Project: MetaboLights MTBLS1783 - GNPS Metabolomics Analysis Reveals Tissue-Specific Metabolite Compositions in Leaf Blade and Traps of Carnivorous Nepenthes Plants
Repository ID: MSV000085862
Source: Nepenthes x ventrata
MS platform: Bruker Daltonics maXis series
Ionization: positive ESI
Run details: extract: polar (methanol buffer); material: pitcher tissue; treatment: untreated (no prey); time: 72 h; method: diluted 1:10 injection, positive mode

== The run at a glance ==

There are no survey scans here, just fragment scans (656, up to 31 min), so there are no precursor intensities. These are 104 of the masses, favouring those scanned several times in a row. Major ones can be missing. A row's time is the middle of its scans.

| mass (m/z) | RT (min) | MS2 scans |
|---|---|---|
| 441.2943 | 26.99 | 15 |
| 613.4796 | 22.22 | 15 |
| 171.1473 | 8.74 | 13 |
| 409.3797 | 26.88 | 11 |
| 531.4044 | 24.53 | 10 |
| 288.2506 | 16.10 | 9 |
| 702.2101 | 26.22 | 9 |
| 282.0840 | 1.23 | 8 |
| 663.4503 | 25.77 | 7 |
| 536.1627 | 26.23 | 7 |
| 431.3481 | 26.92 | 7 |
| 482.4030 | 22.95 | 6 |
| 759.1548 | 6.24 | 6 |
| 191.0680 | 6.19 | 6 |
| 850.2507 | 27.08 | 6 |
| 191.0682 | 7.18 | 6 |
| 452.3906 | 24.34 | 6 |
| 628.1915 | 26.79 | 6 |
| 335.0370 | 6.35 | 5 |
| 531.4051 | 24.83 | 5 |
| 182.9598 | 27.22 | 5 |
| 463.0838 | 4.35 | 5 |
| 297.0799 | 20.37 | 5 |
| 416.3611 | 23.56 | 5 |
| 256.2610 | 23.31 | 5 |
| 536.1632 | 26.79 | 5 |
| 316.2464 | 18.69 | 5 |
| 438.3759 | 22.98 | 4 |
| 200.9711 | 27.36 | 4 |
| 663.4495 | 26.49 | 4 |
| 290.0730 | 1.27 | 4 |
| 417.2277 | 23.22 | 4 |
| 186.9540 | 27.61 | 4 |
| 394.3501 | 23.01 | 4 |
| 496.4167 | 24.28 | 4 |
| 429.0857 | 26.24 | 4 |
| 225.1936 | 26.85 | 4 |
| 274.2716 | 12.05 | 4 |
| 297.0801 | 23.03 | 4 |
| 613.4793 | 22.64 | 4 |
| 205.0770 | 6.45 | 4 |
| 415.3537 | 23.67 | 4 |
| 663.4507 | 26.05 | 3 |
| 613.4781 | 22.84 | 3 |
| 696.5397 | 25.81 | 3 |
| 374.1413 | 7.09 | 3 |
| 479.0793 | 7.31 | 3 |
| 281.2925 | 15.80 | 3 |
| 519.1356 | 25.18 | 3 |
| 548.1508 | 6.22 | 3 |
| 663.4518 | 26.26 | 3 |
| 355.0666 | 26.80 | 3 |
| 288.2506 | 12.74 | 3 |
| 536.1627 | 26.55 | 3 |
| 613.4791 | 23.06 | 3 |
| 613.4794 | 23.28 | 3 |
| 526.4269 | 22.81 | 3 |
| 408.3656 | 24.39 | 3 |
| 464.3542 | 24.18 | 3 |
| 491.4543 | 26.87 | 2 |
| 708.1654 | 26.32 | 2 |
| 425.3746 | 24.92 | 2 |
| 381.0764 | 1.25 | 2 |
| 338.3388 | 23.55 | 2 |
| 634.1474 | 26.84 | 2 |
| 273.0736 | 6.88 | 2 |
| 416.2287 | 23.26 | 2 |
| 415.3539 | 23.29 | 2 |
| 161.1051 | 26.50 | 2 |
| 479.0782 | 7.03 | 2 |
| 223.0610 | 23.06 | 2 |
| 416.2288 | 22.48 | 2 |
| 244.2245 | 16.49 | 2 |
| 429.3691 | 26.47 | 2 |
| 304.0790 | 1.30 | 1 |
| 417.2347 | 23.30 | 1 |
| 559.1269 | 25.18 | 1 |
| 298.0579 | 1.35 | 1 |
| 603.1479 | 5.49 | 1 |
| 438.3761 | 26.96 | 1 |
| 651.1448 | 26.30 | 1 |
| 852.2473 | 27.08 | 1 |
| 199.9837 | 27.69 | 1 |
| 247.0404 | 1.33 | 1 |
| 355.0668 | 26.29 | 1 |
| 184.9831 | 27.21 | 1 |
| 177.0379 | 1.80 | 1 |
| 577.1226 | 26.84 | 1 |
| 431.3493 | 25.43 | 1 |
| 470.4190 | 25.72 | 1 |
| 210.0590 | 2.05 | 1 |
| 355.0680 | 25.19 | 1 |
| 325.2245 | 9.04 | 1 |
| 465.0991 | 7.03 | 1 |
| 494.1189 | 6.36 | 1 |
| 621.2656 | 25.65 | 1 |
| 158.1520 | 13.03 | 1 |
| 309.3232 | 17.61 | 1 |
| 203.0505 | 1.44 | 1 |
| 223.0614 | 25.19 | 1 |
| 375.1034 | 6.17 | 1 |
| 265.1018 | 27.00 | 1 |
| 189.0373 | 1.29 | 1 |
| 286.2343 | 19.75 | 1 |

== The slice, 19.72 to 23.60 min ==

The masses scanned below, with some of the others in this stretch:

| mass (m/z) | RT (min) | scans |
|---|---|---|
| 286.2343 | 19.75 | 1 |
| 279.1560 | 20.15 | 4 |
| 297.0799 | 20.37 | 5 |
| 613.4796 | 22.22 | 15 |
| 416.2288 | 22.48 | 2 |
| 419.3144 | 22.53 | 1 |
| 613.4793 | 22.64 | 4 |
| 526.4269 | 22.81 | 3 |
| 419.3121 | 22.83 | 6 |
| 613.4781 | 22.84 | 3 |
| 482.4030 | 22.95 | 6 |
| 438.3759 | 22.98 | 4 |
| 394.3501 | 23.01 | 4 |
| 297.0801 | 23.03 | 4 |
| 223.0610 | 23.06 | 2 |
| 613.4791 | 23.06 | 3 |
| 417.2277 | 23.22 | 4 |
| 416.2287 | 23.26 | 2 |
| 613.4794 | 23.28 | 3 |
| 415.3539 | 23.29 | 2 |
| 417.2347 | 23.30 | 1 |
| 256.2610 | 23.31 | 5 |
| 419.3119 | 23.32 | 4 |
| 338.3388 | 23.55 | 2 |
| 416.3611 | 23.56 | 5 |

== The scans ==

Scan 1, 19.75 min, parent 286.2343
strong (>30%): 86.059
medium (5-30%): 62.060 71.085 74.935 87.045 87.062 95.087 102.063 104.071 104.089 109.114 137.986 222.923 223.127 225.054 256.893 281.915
Tentatively GABA-C12:0, CCCCCCCCCCCC(=O)NCCCC(=O)O or a related isomer (C16H31NO3, [M+H]+). This scan alone may not settle the call. Estimated probability 0.56.
Peak formulas, by exact mass:
- 62.060: C2H8NO+
- 71.085: C5H11+
- 86.059: C4H8NO+
- 87.045: C4H7O2+
- 104.071: C4H10NO2+

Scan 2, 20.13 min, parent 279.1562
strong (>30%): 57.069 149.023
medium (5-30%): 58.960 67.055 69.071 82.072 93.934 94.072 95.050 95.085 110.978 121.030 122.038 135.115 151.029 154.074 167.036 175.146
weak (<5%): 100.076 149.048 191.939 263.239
Likely formula C16H22O4 ([M+H]+, ion C16H23O4+). Estimated probability 0.89. Likely class: Benzene and substituted derivatives. This scan alone may not settle the call.
Peak formulas, by exact mass:
- 57.069: C4H9+
- 67.055: C5H7+
- 69.071: C5H9+
- 95.085: C7H11+
- 149.023: C8H5O3+
- 175.146: C13H19+
Ranked candidates for C16H22O4 [M+H]+:
- Diisobutyl phthalate, CC(C)COC(=O)c1ccccc1C(=O)OCC(C)C: 0.08
- Dibutyl phthalate, CCCCOC(=O)c1ccccc1C(=O)OCCCC: 0.04
- Butyl isobutyl phthalate, CCCCOC(=O)c1ccccc1C(=O)OCC(C)C: 0.04
- none of these: 0.84

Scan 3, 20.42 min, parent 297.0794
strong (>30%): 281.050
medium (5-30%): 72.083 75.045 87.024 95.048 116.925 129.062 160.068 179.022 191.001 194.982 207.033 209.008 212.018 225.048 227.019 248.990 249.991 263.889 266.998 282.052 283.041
Reads as siloxane background ion. Estimated probability 0.74.

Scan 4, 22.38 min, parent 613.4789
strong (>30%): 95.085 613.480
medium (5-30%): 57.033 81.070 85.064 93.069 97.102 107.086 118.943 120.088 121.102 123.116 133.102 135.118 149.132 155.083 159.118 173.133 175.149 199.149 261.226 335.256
Likely formula C39H64O5 ([M+H]+, ion C39H65O5+). Estimated probability 0.84.
Peak formulas, by exact mass:
- 57.033: C3H5O+
- 81.070: C6H9+
- 85.064: C5H9O+
- 93.069: C7H9+
- 95.085: C7H11+
- 97.102: C7H13+
- 107.086: C8H11+
- 121.102: C9H13+
- 123.116: C9H15+
- 133.102: C10H13+
- 149.132: C11H17+
- 159.118: C12H15+
- 173.133: C13H17+
- 175.149: C13H19+
- 199.149: C15H19+
- 335.256: C21H35O3+
- 613.480: precursor

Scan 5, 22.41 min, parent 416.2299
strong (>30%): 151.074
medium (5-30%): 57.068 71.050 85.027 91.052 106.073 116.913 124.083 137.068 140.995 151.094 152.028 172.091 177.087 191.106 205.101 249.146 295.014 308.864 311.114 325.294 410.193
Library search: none. No confident formula. Low-mass fragments fit 71.050 C4H7O+.

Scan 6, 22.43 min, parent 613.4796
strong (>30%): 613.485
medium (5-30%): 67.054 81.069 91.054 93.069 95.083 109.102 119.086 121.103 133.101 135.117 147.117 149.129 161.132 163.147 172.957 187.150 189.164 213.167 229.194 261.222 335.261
Likely formula C39H64O5 ([M+H]+, ion C39H65O5+). Estimated probability 0.83.
Peak formulas, by exact mass:
- 67.054: C5H7+
- 81.069: C6H9+
- 91.054: C7H7+
- 93.069: C7H9+
- 109.102: C8H13+
- 119.086: C9H11+
- 133.101: C10H13+
- 135.117: C10H15+
- 147.117: C11H15+
- 161.132: C12H17+
- 163.147: C12H19+
- 189.164: C14H21+
- 229.194: C17H25+
- 261.222: C18H29O+
- 613.485: precursor

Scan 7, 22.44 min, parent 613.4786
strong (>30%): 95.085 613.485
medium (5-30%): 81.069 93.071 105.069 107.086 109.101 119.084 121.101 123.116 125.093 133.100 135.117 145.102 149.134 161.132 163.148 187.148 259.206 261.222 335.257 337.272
Likely formula C39H64O5 ([M+H]+, ion C39H65O5+). Estimated probability 0.83.
Peak formulas, by exact mass:
- 81.069: C6H9+
- 93.071: C7H9+
- 95.085: C7H11+
- 105.069: C8H9+
- 107.086: C8H11+
- 109.101: C8H13+
- 119.084: C9H11+
- 121.101: C9H13+
- 123.116: C9H15+
- 135.117: C10H15+
- 145.102: C11H13+
- 161.132: C12H17+
- 163.148: C12H19+
- 187.148: C14H19+
- 259.206: C18H27O+
- 261.222: C18H29O+
- 335.257: C21H35O3+
- 337.272: C21H37O3+
- 613.485: precursor

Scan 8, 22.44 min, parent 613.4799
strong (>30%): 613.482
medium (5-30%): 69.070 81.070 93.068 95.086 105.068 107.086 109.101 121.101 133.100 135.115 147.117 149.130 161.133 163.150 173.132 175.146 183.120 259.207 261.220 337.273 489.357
Likely formula C39H64O5 ([M+H]+, ion C39H65O5+). Estimated probability 0.89. Likely class: Glycerolipids.
Peak formulas, by exact mass:
- 69.070: C5H9+
- 81.070: C6H9+
- 95.086: C7H11+
- 107.086: C8H11+
- 109.101: C8H13+
- 121.101: C9H13+
- 133.100: C10H13+
- 147.117: C11H15+
- 161.133: C12H17+
- 173.132: C13H17+
- 175.146: C13H19+
- 261.220: C18H29O+
- 337.273: C21H37O3+
- 489.357: C30H49O5+
- 613.482: precursor

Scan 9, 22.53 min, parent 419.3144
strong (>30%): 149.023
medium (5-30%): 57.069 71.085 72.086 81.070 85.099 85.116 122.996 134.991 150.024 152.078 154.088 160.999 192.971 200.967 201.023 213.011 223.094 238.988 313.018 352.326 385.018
Likely formula C26H42O4 ([M+H]+, ion C26H43O4+). Estimated probability 0.90. Likely class: Benzene and substituted derivatives.
Peak formulas, by exact mass:
- 57.069: C4H9+
- 71.085: C5H11+
- 81.070: C6H9+
- 149.023: C8H5O3+
Ranked candidates for C26H42O4 [M+H]+:
- Diisononyl phthalate, CC(C)CCCCCCOC(=O)c1ccccc1C(=O)OCCCCCCC(C)C: 0.08
- Octyl decyl phthalate, CCCCCCCCCCOC(=O)c1ccccc1C(=O)OCCCCCCCC: 0.07
- none of these: 0.85

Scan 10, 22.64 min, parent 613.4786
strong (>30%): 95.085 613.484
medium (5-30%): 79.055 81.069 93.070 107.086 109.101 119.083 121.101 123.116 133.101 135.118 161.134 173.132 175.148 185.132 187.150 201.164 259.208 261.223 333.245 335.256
Best ion formula, uncertain: C39H65O5+.
Peak formulas, by exact mass:
- 79.055: C6H7+
- 81.069: C6H9+
- 93.070: C7H9+
- 95.085: C7H11+
- 107.086: C8H11+
- 109.101: C8H13+
- 121.101: C9H13+
- 123.116: C9H15+
- 133.101: C10H13+
- 173.132: C13H17+
- 175.148: C13H19+
- 185.132: C14H17+
- 201.164: C15H21+
- 261.223: C18H29O+
- 335.256: C21H35O3+
- 613.484: precursor

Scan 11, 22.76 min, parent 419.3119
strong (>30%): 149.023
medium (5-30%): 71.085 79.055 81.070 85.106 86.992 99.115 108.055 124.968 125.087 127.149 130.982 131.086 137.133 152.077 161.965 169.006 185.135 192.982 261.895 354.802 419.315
Best ion formula, uncertain: C26H43O4+. Estimated probability 0.84. Likely class: Benzene and substituted derivatives.
Peak formulas, by exact mass:
- 71.085: C5H11+
- 79.055: C6H7+
- 81.070: C6H9+
- 127.149: C9H19+
- 131.086: C10H11+
- 137.133: C10H17+
- 149.023: C8H5O3+
- 419.315: precursor
Ranked candidates for C26H42O4 [M+H]+:
- Diisononyl phthalate, CC(C)CCCCCCOC(=O)c1ccccc1C(=O)OCCCCCCC(C)C: 0.20
- none of these: 0.80

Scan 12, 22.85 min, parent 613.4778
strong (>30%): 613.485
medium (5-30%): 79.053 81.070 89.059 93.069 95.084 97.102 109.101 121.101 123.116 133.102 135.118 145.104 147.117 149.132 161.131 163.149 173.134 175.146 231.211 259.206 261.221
Likely formula C39H64O5 ([M+H]+, ion C39H65O5+). Estimated probability 0.83.
Peak formulas, by exact mass:
- 79.053: C6H7+
- 81.070: C6H9+
- 93.069: C7H9+
- 95.084: C7H11+
- 97.102: C7H13+
- 109.101: C8H13+
- 121.101: C9H13+
- 123.116: C9H15+
- 133.102: C10H13+
- 147.117: C11H15+
- 149.132: C11H17+
- 231.211: C17H27+
- 259.206: C18H27O+
- 261.221: C18H29O+
- 613.485: precursor

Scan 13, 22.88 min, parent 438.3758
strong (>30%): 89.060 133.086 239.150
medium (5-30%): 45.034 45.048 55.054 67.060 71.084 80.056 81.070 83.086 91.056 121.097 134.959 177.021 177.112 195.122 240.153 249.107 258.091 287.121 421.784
Best ion formula, uncertain: C23H52NO6+. Estimated probability 0.64.
Peak formulas, by exact mass:
- 45.034: C2H5O+
- 55.054: C4H7+
- 71.084: C5H11+
- 81.070: C6H9+
- 83.086: C6H11+
- 195.122: C8H19O5+
- 239.150: C10H23O6+
Ranked candidates for C23H48O6 [M+NH4]+:
- 2-[2-[2-[2-(2-tridecoxyethoxy)ethoxy]ethoxy]ethoxy]ethanol, CCCCCCCCCCCCCOCCOCCOCCOCCOCCO: 0.39
- CCCCCCCCCC(CCC)OCCOCCOCCOCCOCCO: 0.03
- none of these: 0.58

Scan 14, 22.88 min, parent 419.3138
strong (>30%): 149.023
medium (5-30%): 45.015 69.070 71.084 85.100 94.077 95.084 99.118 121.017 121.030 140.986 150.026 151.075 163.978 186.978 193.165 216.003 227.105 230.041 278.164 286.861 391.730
Tentatively Diisononyl phthalate, CC(C)CCCCCCOC(=O)c1ccccc1C(=O)OCCCCCCC(C)C or a related isomer (C26H42O4, [M+H]+). Estimated probability 0.58. Likely class: Benzene and substituted derivatives.
Peak formulas, by exact mass:
- 69.070: C5H9+
- 85.100: C6H13+
- 95.084: C7H11+
- 149.023: C8H5O3+
- 151.075: C9H11O2+
- 227.105: C15H15O2+

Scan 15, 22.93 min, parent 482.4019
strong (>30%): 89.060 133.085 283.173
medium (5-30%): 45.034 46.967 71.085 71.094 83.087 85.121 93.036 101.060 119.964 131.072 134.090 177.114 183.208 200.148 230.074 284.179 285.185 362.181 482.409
Likely formula C25H52O7 ([M+NH4]+, ion C25H56NO7+). Estimated probability 0.80. Likely class: Organooxygen compounds.
Peak formulas, by exact mass:
- 45.034: C2H5O+
- 71.085: C5H11+
- 101.060: C5H9O2+
- 283.173: C12H27O7+
- 482.409: precursor
Ranked candidates for C25H52O7 [M+NH4]+:
- CCCCCCCCCCCCCOCCOCCOCCOCCOCCOCCO: 0.12
- CCCCCCCCCCCC(C)OCCOCCOCCOCCOCCOCCO (in silico): 0.07
- none of these: 0.81

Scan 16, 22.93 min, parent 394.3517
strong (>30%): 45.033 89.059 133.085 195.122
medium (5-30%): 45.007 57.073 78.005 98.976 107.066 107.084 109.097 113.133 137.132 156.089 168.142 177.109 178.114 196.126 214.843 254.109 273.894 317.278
Likely formula C21H44O5 ([M+NH4]+, ion C21H48NO5+). Estimated probability 0.89. Likely class: Organooxygen compounds. This scan alone may not settle the call.
Peak formulas, by exact mass:
- 45.033: C2H5O+
- 113.133: C8H17+
- 137.132: C10H17+
- 195.122: C8H19O5+
Ranked candidates for C21H44O5 [M+NH4]+:
- 2-[2-[2-(2-tridecoxyethoxy)ethoxy]ethoxy]ethanol, CCCCCCCCCCCCCOCCOCCOCCOCCO: 0.14
- CCCCCCCCCCCC(C)OCCOCCOCCOCCO (in silico): 0.03
- none of these: 0.83

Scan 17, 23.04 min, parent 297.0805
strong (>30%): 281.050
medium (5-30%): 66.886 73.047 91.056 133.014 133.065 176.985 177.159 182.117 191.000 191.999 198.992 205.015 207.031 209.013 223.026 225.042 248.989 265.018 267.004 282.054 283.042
Reads as siloxane background ion. Estimated probability 0.52.

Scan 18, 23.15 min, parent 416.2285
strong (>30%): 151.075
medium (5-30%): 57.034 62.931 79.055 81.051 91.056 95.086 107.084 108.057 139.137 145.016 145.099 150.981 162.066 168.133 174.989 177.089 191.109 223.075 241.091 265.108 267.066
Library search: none. No confident formula. Low-mass fragments fit 95.086 C7H11+, 79.055 C6H7+, 57.034 C3H5O+.

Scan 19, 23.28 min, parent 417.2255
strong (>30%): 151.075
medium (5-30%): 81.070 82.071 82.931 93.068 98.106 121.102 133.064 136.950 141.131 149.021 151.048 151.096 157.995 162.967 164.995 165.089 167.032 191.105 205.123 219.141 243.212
Best ion formula, uncertain: C24H33O6+. Estimated probability 0.80.
Peak formulas, by exact mass:
- 81.070: C6H9+
- 121.102: C9H13+
- 133.064: C9H9O+
- 151.075: C9H11O2+
- 151.096: C6H15O4+
- 191.105: C12H15O2+
- 205.123: C13H17O2+
- 243.212: C18H27+

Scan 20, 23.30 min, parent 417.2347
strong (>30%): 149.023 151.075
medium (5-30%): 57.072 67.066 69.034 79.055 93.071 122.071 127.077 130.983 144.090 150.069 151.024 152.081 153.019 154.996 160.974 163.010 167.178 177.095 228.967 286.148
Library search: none. No confident formula. Low-mass fragments fit 167.178 C12H23+, 93.071 C7H9+, 79.055 C6H7+.

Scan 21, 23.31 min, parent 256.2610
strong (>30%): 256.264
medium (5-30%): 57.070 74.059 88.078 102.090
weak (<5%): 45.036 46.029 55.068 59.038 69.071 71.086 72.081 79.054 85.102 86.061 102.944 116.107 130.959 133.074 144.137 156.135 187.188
Best ion formula, uncertain: C16H34NO+.

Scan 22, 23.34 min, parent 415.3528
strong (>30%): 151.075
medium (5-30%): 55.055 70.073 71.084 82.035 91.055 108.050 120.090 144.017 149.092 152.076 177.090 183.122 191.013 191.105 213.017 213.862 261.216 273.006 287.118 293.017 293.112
Best ion formula, uncertain: C28H47O2+. This scan alone may not settle the call. Estimated probability 0.73.
Peak formulas, by exact mass:
- 55.055: C4H7+
- 91.055: C7H7+
- 151.075: C9H11O2+
- 177.090: C11H13O2+
- 191.105: C12H15O2+
Ranked candidates for C28H46O2 [M+H]+:
- CC(C)=CCCC(C)CCCC(C)CCCC1(C)CCc2cc(O)c(C)c(C)c2O1: 0.10
- CC(=CCCC1(C)CCc2cc(O)c(C)c(C)c2O1)CCCC(C)CCCC(C)C: 0.04
- CC(=CCCC(C)CCCC1(C)CCc2cc(O)c(C)c(C)c2O1)CCCC(C)C: 0.04
- CC(C)=CCCC(C)CCCC(C)CCCC1(C)CCc2c(C)c(O)cc(C)c2O1: 0.04
- CC(=CCCC(C)CCCC1(C)CCc2c(C)c(O)cc(C)c2O1)CCCC(C)C: 0.03
- none of these: 0.75

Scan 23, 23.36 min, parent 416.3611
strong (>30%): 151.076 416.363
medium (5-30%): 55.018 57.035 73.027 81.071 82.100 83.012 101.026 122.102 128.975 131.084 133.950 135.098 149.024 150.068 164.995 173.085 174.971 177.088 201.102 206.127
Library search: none. No confident formula. Low-mass fragments fit 83.012 C4H3O2+, 73.027 C3H5O2+, 55.018 C3H3O+.

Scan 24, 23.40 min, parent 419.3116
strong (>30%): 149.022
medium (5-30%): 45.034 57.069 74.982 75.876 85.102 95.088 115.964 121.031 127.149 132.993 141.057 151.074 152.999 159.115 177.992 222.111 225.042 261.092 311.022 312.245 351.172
Likely formula C26H42O4 ([M+H]+, ion C26H43O4+). Estimated probability 0.82. Likely class: Benzene and substituted derivatives.
Peak formulas, by exact mass:
- 45.034: C2H5O+
- 57.069: C4H9+
- 85.102: C6H13+
- 149.022: C8H5O3+
Ranked candidates for C26H42O4 [M+H]+:
- Diisononyl phthalate, CC(C)CCCCCCOC(=O)c1ccccc1C(=O)OCCCCCCC(C)C: 0.18
- none of these: 0.82

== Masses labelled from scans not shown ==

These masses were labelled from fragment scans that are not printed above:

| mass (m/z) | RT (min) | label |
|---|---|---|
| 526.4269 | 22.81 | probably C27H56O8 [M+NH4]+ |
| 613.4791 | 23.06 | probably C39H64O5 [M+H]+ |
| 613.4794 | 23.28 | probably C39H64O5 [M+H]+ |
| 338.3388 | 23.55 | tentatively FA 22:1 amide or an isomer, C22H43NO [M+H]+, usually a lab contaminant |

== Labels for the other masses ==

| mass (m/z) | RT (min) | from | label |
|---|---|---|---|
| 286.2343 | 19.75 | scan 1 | tentatively GABA-C12:0 or an isomer, C16H31NO3 [M+H]+ |
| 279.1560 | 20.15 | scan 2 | probably C16H22O4 [M+H]+ |
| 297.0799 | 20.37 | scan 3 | probably a siloxane background ion |
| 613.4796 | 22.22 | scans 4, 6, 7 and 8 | probably C39H64O5 [M+H]+ |
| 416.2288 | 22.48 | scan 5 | unassigned |
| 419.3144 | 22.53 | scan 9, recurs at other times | probably C26H42O4 [M+H]+ (perhaps background, or a peak's tail) |
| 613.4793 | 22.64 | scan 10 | tentatively C39H65O5+ |
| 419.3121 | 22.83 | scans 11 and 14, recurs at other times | tentatively Diisononyl phthalate or an isomer, C26H42O4 [M+H]+, usually a lab contaminant (perhaps background, or a peak's tail) |
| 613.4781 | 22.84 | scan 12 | probably C39H64O5 [M+H]+ |
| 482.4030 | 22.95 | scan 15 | probably C25H52O7 [M+NH4]+ |
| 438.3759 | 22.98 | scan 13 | tentatively C23H52NO6+ |
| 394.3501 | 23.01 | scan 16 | probably C21H44O5 [M+NH4]+ |
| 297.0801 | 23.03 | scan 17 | probably a siloxane background ion |
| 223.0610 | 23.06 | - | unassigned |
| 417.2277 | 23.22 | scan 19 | tentatively C24H33O6+ |
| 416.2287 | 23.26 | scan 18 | unassigned |
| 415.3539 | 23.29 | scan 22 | tentatively C28H47O2+ |
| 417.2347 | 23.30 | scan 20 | unassigned |
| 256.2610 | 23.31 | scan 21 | tentatively C16H34NO+ |
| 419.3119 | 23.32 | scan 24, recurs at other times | probably C26H42O4 [M+H]+ (perhaps background, or a peak's tail) |
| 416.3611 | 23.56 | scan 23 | unassigned |